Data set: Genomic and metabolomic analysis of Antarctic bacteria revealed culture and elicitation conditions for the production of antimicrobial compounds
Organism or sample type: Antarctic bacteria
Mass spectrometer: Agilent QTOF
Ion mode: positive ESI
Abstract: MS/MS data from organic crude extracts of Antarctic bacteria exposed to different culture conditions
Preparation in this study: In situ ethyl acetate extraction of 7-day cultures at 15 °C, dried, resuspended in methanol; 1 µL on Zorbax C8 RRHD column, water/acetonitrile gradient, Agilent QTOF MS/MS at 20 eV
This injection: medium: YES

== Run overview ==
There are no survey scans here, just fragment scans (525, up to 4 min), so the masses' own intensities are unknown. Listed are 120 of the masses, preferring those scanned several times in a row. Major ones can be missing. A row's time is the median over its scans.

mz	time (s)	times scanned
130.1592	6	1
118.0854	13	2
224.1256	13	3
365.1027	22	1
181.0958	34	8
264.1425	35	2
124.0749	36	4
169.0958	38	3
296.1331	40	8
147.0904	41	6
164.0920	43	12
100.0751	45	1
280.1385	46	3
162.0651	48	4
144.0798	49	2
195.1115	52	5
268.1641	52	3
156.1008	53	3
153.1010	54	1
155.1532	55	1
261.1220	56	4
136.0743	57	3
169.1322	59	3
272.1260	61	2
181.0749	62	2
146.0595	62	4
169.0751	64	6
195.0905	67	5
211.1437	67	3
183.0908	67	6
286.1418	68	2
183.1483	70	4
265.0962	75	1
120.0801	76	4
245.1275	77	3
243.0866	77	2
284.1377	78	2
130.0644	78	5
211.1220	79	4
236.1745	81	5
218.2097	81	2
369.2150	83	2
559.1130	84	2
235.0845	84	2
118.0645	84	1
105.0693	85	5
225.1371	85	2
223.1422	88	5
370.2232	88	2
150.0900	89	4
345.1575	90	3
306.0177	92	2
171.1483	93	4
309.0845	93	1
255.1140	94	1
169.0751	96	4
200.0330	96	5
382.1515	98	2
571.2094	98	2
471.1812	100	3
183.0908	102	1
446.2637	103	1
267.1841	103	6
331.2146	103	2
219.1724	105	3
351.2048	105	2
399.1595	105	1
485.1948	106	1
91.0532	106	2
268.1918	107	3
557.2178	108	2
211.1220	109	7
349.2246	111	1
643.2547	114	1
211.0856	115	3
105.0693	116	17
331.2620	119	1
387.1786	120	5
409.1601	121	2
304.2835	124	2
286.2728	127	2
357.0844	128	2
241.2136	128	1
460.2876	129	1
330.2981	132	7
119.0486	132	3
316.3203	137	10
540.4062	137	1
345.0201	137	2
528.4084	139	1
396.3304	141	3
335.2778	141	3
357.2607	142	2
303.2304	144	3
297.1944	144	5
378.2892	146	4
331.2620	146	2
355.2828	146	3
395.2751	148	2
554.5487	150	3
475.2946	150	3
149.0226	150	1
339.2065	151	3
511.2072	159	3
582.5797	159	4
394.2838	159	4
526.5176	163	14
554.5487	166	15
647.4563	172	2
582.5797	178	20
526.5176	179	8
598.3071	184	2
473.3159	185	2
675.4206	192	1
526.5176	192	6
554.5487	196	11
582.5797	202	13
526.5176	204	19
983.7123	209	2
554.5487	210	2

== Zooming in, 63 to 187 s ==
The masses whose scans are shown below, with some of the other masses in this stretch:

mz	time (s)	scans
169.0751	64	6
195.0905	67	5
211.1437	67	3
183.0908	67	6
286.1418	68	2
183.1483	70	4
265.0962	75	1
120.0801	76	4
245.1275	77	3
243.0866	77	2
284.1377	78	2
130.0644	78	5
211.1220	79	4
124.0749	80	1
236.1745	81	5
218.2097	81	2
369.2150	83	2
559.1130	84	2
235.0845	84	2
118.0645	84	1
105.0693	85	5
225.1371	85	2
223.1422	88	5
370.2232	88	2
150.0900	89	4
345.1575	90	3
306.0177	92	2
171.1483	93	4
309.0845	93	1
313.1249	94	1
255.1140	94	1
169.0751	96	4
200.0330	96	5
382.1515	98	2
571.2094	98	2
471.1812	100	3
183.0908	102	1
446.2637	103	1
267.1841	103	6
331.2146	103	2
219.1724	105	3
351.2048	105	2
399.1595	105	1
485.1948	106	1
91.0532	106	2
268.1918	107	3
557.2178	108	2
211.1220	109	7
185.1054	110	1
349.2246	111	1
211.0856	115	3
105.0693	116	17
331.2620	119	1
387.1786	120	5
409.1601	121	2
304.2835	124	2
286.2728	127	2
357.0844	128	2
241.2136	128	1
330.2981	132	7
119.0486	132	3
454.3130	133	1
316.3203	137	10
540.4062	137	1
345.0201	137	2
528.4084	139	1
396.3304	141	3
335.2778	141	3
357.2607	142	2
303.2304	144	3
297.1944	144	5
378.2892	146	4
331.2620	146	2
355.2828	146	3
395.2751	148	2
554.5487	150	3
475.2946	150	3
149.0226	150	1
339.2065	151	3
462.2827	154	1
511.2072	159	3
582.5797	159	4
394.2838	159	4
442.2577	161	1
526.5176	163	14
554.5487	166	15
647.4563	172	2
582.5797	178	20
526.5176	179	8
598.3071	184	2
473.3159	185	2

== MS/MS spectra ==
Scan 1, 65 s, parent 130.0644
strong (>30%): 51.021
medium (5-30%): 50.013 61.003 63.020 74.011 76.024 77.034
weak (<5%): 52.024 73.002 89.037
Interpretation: The ion is C9H8N+. A better scan would help confirm this. Much of the strong signal is not assigned to this ion.

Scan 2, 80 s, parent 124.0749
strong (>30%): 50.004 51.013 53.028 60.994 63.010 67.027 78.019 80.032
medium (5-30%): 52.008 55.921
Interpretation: Tentative composition C7H10NO+. Much of the strong signal is not assigned to this ion.

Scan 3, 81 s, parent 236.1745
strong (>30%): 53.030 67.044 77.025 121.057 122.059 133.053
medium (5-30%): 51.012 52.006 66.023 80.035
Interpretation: Tentative composition C13H22N3O+. A better scan would help confirm this. Much of the strong signal is not assigned to this ion.

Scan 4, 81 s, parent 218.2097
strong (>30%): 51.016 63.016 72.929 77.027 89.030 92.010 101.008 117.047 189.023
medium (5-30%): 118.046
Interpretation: Tentative composition C12H28NO2+. A better scan would help confirm this. Much of the strong signal is not assigned to this ion.

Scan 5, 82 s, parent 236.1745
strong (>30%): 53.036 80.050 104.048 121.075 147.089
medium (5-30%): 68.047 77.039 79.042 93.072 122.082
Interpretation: Tentative composition C13H22N3O+. A better scan would help confirm this. Much of the strong signal is not assigned to this ion.

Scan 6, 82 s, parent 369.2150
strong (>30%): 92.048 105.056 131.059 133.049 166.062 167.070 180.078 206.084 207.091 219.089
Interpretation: C22H29N2O3+; most likely C22H28N2O3 as [M+H]+. No structure assigned. A better scan would help confirm this. (p = 0.75).
Peak formulas, by exact mass:
92.048: C6H6N+
105.056: C4H9O3+
131.059: C8H7N2+
167.070: C9H11O3+
207.091: C14H11N2+ (C8H18O3 lost)

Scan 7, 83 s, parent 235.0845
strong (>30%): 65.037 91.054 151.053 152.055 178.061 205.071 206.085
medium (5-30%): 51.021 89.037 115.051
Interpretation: C15H11N2O+; most likely C15H10N2O as [M+H]+. No structure assigned. (p = 0.75).
Peak formulas, by exact mass:
51.021: C4H3+ (C11H8N2O lost)
65.037: C5H5+ (C10H6N2O lost)
89.037: C7H5+ (C8H6N2O lost)
91.054: C7H7+ (C8H4N2O lost)
151.053: C12H7+ (C3H4N2O lost)

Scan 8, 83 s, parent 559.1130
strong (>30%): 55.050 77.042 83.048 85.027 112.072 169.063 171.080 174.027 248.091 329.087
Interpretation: Tentatively Cevoglitazar, Cc1oc(-c2ccc(C(F)(F)F)cc2)nc1COc1ccc(S(=O)(=O)N2c3ccccc3CC2C(=O)O)cc1 (C27H21F3N2O6S, [M+H]+). A better scan would help confirm this. (p = 0.50).
Peak formulas, by exact mass:
77.042: C3H9S+
83.048: C5H7O+
Candidates for C27H21F3N2O6S [M+H]+, with the chance of each:
Cevoglitazar, Cc1oc(-c2ccc(C(F)(F)F)cc2)nc1COc1ccc(S(=O)(=O)N2c3ccccc3CC2C(=O)O)cc1 (0.50)
Cc1oc(-c2ccc(C(F)(F)F)cc2)nc1COc1ccccc1S(=O)(=O)N1c2ccccc2CC1C(=O)O (0.04)
Cc1oc(-c2ccc(C(F)(F)F)cc2)nc1COc1ccc(S(=O)(=O)N2CC(C(=O)O)c3ccccc32)cc1 (0.03)
something else (0.43)

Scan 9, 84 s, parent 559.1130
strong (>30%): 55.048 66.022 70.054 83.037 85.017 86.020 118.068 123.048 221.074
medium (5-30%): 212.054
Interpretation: Tentatively Cevoglitazar, Cc1oc(-c2ccc(C(F)(F)F)cc2)nc1COc1ccc(S(=O)(=O)N2c3ccccc3CC2C(=O)O)cc1 (C27H21F3N2O6S, [M+H]+). (p = 0.54). Likely class: Benzene and substituted derivatives.
Peak formulas, by exact mass:
86.020: CH3F3N+
118.068: C5H12NS+
123.048: C4H11O2S+
Candidates for C27H21F3N2O6S [M+H]+, with the chance of each:
Cevoglitazar, Cc1oc(-c2ccc(C(F)(F)F)cc2)nc1COc1ccc(S(=O)(=O)N2c3ccccc3CC2C(=O)O)cc1 (0.54)
Cc1oc(-c2ccc(C(F)(F)F)cc2)nc1COc1ccccc1S(=O)(=O)N1c2ccccc2CC1C(=O)O (0.07)
Cc1oc(-c2ccc(C(F)(F)F)cc2)nc1COc1ccc(S(=O)(=O)N2CC(C(=O)O)c3ccccc32)cc1 (0.05)
Cc1oc(-c2ccc(C(F)(F)F)cc2)nc1COc1ccc(S(=O)(=O)C2(C(=O)O)Cc3ccccc3N2)cc1 (0.03)
something else (0.31)

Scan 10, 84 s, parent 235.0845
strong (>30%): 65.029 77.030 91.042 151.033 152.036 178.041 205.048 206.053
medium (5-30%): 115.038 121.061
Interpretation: Tentative composition C15H11N2O+. A better scan would help confirm this. Much of the strong signal is not assigned to this ion.

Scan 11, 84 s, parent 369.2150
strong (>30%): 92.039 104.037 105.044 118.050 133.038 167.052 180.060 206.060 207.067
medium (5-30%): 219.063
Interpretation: Tentative composition C22H29N2O3+. A better scan would help confirm this. Much of the strong signal is not assigned to this ion.

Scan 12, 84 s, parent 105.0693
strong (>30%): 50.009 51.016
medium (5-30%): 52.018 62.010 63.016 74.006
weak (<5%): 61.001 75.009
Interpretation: The ion is C8H9+. Much of the strong signal is not assigned to this ion.

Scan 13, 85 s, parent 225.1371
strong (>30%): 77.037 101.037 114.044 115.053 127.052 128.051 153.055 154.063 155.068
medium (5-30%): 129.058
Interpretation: The ion is C15H17N2+. A better scan would help confirm this. Much of the strong signal is not assigned to this ion.

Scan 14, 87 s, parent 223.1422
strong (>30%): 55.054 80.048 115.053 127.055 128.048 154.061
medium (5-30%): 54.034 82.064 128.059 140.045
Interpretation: Tentative composition C12H19N2O2+. A better scan would help confirm this. (p = 0.63).
Peak formulas, by exact mass:
54.034: C3H4N+ (C9H15NO2 lost)
55.054: C4H7+ (C8H12N2O2 lost)
80.048: C5H6N+ (C7H13NO2 lost)
82.064: C5H8N+ (C7H11NO2 lost)
115.053: C9H7+
127.055: C10H7+
128.048: C9H6N+

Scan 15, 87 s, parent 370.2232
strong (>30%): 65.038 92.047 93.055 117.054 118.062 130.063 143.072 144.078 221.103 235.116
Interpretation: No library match. Formula candidates: C19H32NO6+, score 0.22. Low-mass fragments fit 117.054 C5H9O3+.

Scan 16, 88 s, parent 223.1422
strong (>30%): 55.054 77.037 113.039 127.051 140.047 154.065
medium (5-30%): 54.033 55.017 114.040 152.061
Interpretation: Tentative composition C12H19N2O2+. A better scan would help confirm this. Much of the strong signal is not assigned to this ion.

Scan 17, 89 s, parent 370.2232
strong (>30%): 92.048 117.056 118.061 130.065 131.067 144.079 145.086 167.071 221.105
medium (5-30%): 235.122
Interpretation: Tentative composition C19H32NO6+. This spectrum alone may not be enough to confirm it. (p = 0.59).
Peak formulas, by exact mass:
117.056: C5H9O3+
145.086: C7H13O3+
167.071: C9H11O3+

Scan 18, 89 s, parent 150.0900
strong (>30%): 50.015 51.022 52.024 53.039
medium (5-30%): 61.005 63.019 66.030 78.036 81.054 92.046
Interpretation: Tentative composition C9H12NO+. (p = 0.78).
Peak formulas, by exact mass:
51.022: C4H3+ (C5H9NO lost)
53.039: C4H5+ (C5H7NO lost)

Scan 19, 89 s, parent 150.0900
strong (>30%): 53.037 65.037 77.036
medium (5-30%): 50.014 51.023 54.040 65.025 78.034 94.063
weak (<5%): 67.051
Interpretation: C9H12NO+; most likely C9H11NO as [M+H]+. No structure assigned. (p = 0.88).
Peak formulas, by exact mass:
51.023: C4H3+ (C5H9NO lost)
53.037: C4H5+ (C5H7NO lost)
78.034: C5H4N+ (C4H8O lost)
Candidates for C9H11NO [M+H]+, with the chance of each:
5-acetyl-2,3-dihydro-1H-pyrrolizine, CC(=O)c1ccc2n1CCC2 (0.16)
4-(Dimethylamino)benzaldehyde, CN(C)c1ccc(C=O)cc1 (0.12)
something else (0.72)

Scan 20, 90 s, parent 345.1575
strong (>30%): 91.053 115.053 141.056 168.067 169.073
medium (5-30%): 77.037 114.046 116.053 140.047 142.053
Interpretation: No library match. No formula scored well.

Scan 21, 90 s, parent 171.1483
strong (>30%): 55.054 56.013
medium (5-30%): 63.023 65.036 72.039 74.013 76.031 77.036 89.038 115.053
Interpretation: C9H19N2O+; most likely C9H18N2O as [M+H]+. No structure assigned. A better scan would help confirm this. (p = 0.87).
Peak formulas, by exact mass:
55.054: C4H7+ (C5H12N2O lost)
56.013: C2H2NO+ (C7H17N lost)
63.023: C5H3+
89.038: C7H5+

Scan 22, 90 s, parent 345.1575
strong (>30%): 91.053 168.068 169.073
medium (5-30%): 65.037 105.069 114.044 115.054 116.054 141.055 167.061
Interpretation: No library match. No formula scored well.

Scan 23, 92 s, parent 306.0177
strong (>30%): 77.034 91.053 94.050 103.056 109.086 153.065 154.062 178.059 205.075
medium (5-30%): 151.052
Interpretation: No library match. No formula scored well.

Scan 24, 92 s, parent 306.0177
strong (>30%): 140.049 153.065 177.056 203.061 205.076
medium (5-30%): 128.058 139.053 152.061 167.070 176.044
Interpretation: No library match. No formula scored well.

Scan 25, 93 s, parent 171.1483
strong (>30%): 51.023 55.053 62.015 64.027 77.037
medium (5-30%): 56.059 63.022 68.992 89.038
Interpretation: C9H19N2O+; most likely C9H18N2O as [M+H]+. No structure assigned. (p = 0.74).
Peak formulas, by exact mass:
51.023: C4H3+
55.053: C4H7+ (C5H12N2O lost)
63.022: C5H3+
77.037: C6H5+
89.038: C7H5+

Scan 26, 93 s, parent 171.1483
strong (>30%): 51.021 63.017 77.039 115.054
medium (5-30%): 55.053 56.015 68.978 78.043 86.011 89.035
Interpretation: C9H19N2O+; most likely C9H18N2O as [M+H]+. No structure assigned. (p = 0.76).
Peak formulas, by exact mass:
51.021: C4H3+
55.053: C4H7+ (C5H12N2O lost)
77.039: C6H5+

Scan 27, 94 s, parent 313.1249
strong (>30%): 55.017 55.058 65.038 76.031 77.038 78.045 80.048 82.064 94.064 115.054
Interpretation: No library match. No formula scored well. Low-mass fragments fit 55.017 C3H3O+.

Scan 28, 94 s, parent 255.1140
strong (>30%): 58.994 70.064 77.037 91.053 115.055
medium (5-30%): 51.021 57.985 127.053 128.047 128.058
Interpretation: Tentative composition C15H15N2O2+. A better scan would help confirm this. (p = 0.70).
Peak formulas, by exact mass:
51.021: C4H3+
70.064: C4H8N+ (C11H7NO2 lost)
77.037: C6H5+ (C9H10N2O2 lost)
91.053: C7H7+ (C8H8N2O2 lost)
115.055: C9H7+ (C6H8N2O2 lost)
127.053: C10H7+ (C5H8N2O2 lost)
128.047: C9H6N+ (C6H9NO2 lost)

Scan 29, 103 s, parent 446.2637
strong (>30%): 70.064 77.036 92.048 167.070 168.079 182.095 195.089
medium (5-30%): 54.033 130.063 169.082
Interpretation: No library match. No formula scored well. Low-mass fragments fit 70.064 C4H8N+, 54.033 C3H4N+. Commonly read as 70.064 (proline immonium), though other structures fit.

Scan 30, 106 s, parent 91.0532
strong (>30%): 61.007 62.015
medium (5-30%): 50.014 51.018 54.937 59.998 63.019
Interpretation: Tentative composition C7H7+. (p = 0.83)

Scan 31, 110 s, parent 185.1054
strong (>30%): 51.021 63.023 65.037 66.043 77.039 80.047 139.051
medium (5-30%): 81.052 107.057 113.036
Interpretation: The ion is C12H13N2+. A better scan would help confirm this. Much of the strong signal is not assigned to this ion.

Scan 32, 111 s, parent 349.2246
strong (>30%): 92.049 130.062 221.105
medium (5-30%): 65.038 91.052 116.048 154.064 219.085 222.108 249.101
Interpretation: Tentative composition C23H29N2O+. This ion alone may not settle the call. (p = 0.59).
Peak formulas, by exact mass:
65.038: C5H5+
92.049: C6H6N+
116.048: C8H6N+
154.064: C11H8N+ (C12H21NO lost)
221.105: C15H13N2+ (C8H16O lost)
249.101: C16H13N2O+ (C7H16 lost)

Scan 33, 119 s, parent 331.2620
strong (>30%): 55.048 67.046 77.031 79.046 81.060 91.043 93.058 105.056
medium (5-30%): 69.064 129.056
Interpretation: The ion is C22H35O2+. A better scan would help confirm this. Much of the strong signal is not assigned to this ion.

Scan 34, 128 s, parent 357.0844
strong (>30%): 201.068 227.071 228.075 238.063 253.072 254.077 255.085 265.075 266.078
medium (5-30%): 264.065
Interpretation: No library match. Formula candidates: C13H17N4O6S+, score 0.18.

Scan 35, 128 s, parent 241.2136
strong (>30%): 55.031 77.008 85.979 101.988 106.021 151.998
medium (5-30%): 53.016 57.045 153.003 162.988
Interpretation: Tentative composition C15H29O2+. A better scan would help confirm this. Much of the strong signal is not assigned to this ion.

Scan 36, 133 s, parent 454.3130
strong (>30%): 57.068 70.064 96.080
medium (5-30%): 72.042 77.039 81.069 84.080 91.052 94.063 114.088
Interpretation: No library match. No formula scored well. Low-mass fragments fit 84.080 C5H10N+, 77.039 C6H5+, 70.064 C4H8N+, 57.068 C4H9+. Commonly read as 70.064 (proline immonium), though other structures fit.

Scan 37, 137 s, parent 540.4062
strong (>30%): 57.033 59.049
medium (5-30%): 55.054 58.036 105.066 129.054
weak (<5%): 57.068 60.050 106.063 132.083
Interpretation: Tentative composition C27H58NO9+. (p = 0.66).
Peak formulas, by exact mass:
55.054: C4H7+
57.033: C3H5O+
59.049: C3H7O+
129.054: C6H9O3+
Candidates for C27H54O9 [M+NH4]+, with the chance of each:
C=CCOCC(C)OCC(C)OCC(C)OCC(C)OCC(C)OCC(C)OCC(C)OCC(C)O (in silico) (0.13)
something else (0.87)

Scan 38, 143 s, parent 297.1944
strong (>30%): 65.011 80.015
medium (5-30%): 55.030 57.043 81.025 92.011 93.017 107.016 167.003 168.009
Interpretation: The ion is C19H25N2O+. A better scan would help confirm this. Much of the strong signal is not assigned to this ion.

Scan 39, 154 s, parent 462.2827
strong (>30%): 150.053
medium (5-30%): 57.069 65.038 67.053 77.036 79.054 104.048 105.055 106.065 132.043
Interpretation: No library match. No formula scored well. Low-mass fragments fit 57.069 C4H9+.

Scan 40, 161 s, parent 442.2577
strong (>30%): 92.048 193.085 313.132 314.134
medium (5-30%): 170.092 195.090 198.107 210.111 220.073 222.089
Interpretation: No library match. No formula scored well.

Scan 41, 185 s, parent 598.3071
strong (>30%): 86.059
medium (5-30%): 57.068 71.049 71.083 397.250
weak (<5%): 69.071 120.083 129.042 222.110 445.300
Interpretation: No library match. No formula scored well. Low-mass fragments fit 86.059 C4H8NO+, 57.068 C4H9+.

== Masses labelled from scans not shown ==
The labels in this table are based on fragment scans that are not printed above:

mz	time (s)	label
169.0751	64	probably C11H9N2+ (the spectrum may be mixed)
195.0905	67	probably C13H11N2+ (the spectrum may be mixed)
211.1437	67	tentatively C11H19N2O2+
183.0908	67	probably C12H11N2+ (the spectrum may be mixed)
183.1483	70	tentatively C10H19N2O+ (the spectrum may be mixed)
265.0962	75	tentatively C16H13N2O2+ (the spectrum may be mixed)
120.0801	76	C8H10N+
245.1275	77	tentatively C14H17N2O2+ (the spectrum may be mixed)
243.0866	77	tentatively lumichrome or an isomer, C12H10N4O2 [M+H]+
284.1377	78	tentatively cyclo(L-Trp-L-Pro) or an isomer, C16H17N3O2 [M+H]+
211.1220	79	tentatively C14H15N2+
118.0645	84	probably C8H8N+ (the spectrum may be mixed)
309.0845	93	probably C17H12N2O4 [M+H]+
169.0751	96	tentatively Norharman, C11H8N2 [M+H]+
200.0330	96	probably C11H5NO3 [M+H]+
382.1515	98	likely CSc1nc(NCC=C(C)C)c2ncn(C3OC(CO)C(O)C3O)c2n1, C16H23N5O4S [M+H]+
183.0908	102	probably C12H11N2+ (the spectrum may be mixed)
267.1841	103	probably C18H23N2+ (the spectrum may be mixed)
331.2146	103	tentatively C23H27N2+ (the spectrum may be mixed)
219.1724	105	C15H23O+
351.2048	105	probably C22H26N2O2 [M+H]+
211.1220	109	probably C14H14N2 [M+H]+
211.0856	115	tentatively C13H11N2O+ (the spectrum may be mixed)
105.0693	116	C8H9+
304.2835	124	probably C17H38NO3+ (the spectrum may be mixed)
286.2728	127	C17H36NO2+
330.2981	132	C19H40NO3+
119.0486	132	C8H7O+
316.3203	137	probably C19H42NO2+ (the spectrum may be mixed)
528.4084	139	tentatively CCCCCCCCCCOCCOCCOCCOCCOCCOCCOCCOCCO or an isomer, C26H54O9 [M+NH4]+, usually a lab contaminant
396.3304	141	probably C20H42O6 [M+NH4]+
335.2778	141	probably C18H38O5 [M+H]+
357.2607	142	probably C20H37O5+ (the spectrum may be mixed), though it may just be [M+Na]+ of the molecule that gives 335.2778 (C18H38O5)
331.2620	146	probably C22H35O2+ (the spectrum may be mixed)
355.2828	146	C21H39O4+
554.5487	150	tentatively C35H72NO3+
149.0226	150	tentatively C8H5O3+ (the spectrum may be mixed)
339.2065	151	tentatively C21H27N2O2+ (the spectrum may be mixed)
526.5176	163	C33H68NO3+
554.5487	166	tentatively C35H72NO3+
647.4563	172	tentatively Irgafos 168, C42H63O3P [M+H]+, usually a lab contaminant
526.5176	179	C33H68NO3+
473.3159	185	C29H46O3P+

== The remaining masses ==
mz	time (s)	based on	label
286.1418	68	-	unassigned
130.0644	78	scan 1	probably C9H8N+ (the spectrum may be mixed)
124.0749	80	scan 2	tentatively C7H10NO+ (the spectrum may be mixed)
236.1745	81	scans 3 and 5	tentatively C13H22N3O+ (the spectrum may be mixed)
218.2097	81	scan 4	tentatively C12H28NO2+ (the spectrum may be mixed)
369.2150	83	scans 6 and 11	probably C22H28N2O3 [M+H]+
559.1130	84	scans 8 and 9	tentatively Cevoglitazar, C27H21F3N2O6S [M+H]+
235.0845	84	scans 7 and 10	probably C15H10N2O [M+H]+
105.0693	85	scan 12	probably C8H9+ (the spectrum may be mixed)
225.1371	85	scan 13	probably C15H17N2+ (the spectrum may be mixed)
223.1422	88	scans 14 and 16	tentatively C12H19N2O2+
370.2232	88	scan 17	tentatively C19H32NO6+
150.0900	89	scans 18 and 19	probably C9H11NO [M+H]+
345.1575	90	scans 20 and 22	unassigned
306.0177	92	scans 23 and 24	unassigned
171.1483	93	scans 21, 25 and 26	probably C9H18N2O [M+H]+
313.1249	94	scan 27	unassigned
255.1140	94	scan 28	tentatively C15H15N2O2+
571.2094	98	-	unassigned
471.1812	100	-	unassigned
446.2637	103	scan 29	unassigned
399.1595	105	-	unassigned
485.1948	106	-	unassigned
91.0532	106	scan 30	tentatively C7H7+
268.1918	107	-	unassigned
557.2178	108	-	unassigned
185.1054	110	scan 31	probably C12H13N2+ (the spectrum may be mixed)
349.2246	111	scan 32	tentatively C23H29N2O+
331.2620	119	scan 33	probably C22H35O2+ (the spectrum may be mixed)
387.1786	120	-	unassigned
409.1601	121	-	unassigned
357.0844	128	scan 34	unassigned
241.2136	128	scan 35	tentatively C15H29O2+ (the spectrum may be mixed)
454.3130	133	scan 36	unassigned
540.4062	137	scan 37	tentatively C27H58NO9+
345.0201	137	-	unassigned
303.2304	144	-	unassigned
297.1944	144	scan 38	probably C19H25N2O+ (the spectrum may be mixed)
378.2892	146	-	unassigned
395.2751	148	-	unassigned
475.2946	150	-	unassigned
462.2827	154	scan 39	unassigned
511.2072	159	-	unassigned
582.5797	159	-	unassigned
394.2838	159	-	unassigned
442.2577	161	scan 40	unassigned
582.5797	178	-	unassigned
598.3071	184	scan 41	unassigned